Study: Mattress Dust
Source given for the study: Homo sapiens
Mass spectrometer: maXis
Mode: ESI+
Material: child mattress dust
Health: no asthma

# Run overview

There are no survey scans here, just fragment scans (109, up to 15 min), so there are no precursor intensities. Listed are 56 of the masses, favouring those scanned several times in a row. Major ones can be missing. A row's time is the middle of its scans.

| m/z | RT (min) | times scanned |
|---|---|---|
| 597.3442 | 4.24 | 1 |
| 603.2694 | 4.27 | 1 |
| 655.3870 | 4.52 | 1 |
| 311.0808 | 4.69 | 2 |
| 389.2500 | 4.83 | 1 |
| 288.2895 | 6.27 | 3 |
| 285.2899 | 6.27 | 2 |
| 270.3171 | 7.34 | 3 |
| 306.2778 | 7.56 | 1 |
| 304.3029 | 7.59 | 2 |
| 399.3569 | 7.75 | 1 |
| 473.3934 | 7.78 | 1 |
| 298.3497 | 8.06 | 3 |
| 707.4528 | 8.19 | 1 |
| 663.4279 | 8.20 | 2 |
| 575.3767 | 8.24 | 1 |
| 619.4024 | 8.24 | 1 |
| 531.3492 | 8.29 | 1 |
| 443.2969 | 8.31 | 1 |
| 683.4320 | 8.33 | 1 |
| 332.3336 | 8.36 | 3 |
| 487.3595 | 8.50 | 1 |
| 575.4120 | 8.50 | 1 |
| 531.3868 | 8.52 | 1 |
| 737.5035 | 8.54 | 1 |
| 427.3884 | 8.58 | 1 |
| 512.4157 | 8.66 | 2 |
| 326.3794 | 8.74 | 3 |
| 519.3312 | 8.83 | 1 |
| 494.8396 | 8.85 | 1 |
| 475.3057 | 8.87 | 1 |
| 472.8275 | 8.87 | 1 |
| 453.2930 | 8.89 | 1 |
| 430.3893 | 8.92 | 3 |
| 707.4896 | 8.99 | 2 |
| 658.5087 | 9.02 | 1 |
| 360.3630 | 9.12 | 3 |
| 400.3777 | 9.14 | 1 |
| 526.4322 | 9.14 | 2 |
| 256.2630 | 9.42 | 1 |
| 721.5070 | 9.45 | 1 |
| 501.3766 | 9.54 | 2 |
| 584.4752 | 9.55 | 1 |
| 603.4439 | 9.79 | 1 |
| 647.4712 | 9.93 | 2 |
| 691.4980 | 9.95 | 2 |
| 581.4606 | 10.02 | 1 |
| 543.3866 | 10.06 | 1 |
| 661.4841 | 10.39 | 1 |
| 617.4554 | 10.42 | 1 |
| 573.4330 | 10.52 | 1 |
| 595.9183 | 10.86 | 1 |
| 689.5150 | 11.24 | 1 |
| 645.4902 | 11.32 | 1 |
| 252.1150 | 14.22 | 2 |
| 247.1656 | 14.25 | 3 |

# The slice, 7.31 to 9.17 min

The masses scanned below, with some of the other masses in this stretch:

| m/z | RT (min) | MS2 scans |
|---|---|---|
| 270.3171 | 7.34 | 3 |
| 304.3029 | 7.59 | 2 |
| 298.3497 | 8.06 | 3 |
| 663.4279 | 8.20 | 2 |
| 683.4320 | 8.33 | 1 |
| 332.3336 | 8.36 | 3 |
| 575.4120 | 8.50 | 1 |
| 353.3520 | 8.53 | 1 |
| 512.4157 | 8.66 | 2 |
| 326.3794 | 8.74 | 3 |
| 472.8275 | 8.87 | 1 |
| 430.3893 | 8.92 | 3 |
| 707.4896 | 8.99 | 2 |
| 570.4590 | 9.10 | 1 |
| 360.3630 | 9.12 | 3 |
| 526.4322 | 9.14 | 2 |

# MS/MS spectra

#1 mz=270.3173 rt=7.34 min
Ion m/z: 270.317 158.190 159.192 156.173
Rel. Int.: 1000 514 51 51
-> Composition C18H40N+; not identified further. Estimated probability 0.95. Likely class: Organonitrogen compounds.
Annotated peaks: 156.173 C10H22N+ | 158.190 C10H24N+ | 270.317 precursor
Chance of each structure for C18H40N [M]+: Dimethyldioctylammonium, CCCCCCCC[N+](C)(C)CCCCCCCC: 47% | not listed: 53%

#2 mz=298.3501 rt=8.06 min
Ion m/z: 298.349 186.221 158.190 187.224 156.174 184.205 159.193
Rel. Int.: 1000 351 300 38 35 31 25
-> Composition C20H44N+; not identified further. Estimated probability 1.00. Likely class: Organonitrogen compounds.
Annotated peaks: 156.174 C10H22N+ | 158.190 C10H24N+ | 184.205 C12H26N+ | 186.221 C12H28N+ | 298.349 precursor

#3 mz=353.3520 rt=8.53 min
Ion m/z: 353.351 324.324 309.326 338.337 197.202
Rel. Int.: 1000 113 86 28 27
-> Composition C22H45N2O+; not identified further. Estimated probability 0.98.
Annotated peaks: 197.202 C12H25N2+ | 309.326 C20H41N2+ | 324.324 C21H42NO+ | 353.351 precursor

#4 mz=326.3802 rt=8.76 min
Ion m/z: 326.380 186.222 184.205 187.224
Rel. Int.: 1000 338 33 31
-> Didecyl-dimethylammonium, CCCCCCCCCC[N+](C)(C)CCCCCCCCCC or a close isomer (C22H48N, [M]+). Estimated probability 0.96. Likely class: Organonitrogen compounds.
Annotated peaks: 184.205 C12H26N+ | 186.222 C12H28N+ | 326.380 precursor

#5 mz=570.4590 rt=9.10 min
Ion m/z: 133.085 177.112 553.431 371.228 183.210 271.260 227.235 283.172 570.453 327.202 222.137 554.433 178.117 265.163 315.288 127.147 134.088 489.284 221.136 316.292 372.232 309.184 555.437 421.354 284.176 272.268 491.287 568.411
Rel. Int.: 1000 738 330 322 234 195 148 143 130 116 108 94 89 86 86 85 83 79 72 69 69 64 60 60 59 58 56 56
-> C29H64NO9+; most likely C29H60O9 as [M+NH4]+. No structure assigned. Estimated probability 0.99. Likely class: Organooxygen compounds.
Annotated peaks: 127.147 C9H19+ | 133.085 C6H13O3+ | 177.112 C8H17O4+ | 183.210 C13H27+ | 221.136 C10H21O5+ | 227.235 C15H31O+ | 265.163 C12H25O6+ | 271.260 C17H35O2+ | 327.202 C14H31O8+ | 371.228 C16H35O9+ | 421.354 C23H49O6+ | 553.431 C29H61O9+ | 570.453 precursor
Chance of each structure for C29H60O9 [M+NH4]+: CCCCCCCCCCCCCOCCOCCOCCOCCOCCOCCOCCOCCO: 28% | CC(C)CCCCCCCCCCOCCOCCOCCOCCOCCOCCOCCOCCO: 10% | not listed: 62%

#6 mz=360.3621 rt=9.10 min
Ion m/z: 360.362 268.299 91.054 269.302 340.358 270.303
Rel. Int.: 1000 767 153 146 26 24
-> Cetalkonium, CCCCCCCCCCCCCCCC[N+](C)(C)Cc1ccccc1 or a close isomer (C25H46N, [M]+). Estimated probability 0.97. Likely class: Benzene and substituted derivatives.
Annotated peaks: 91.054 C7H7+ | 268.299 C18H38N+ | 360.362 precursor

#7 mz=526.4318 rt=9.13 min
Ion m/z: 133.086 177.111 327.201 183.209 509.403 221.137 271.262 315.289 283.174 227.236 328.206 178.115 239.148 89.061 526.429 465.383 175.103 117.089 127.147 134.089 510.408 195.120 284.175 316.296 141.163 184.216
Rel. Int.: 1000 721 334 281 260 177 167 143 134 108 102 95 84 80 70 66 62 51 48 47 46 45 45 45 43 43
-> C27H60NO8+; most likely C27H56O8 as [M+NH4]+. No structure assigned. Estimated probability 1.00. Likely class: Organooxygen compounds.
Annotated peaks: 127.147 C9H19+ | 141.163 C10H21+ | 183.209 C13H27+ | 227.236 C15H31O+ | 239.148 C10H23O6+ | 271.262 C17H35O2+ | 283.174 C12H27O7+ | 327.201 C14H31O8+ | 465.383 C25H53O7+ | 509.403 C27H57O8+ | 526.429 precursor
Chance of each structure for C27H56O8 [M+NH4]+: CCCCCCCCCCCCCOCCOCCOCCOCCOCCOCCOCCO: 23% | CC(C)CCCCCCCCCCOCCOCCOCCOCCOCCOCCOCCO: 15% | not listed: 62%

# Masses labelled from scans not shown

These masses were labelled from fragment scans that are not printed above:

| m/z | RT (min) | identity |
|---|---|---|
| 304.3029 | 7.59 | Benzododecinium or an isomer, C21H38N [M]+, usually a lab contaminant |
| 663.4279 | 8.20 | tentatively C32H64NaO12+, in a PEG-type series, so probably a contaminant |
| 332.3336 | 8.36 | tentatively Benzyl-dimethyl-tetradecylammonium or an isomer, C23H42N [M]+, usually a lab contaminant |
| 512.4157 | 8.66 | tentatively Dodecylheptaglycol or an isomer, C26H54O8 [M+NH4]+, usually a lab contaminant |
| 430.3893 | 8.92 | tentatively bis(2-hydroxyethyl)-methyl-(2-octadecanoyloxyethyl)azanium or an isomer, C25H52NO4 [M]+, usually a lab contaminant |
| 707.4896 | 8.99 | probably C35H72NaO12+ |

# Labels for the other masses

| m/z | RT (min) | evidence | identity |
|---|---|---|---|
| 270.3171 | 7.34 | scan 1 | C18H40N+ |
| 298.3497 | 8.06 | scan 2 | C20H44N+ |
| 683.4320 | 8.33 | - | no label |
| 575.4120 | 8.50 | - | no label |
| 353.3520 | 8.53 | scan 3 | C22H45N2O+ |
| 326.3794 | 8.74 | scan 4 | Didecyl-dimethylammonium or an isomer, C22H48N [M]+, usually a lab contaminant |
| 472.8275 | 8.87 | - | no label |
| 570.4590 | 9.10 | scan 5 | probably C29H60O9 [M+NH4]+ |
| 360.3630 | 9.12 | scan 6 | Cetalkonium or an isomer, C25H46N [M]+, usually a lab contaminant |
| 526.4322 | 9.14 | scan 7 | probably C27H56O8 [M+NH4]+ |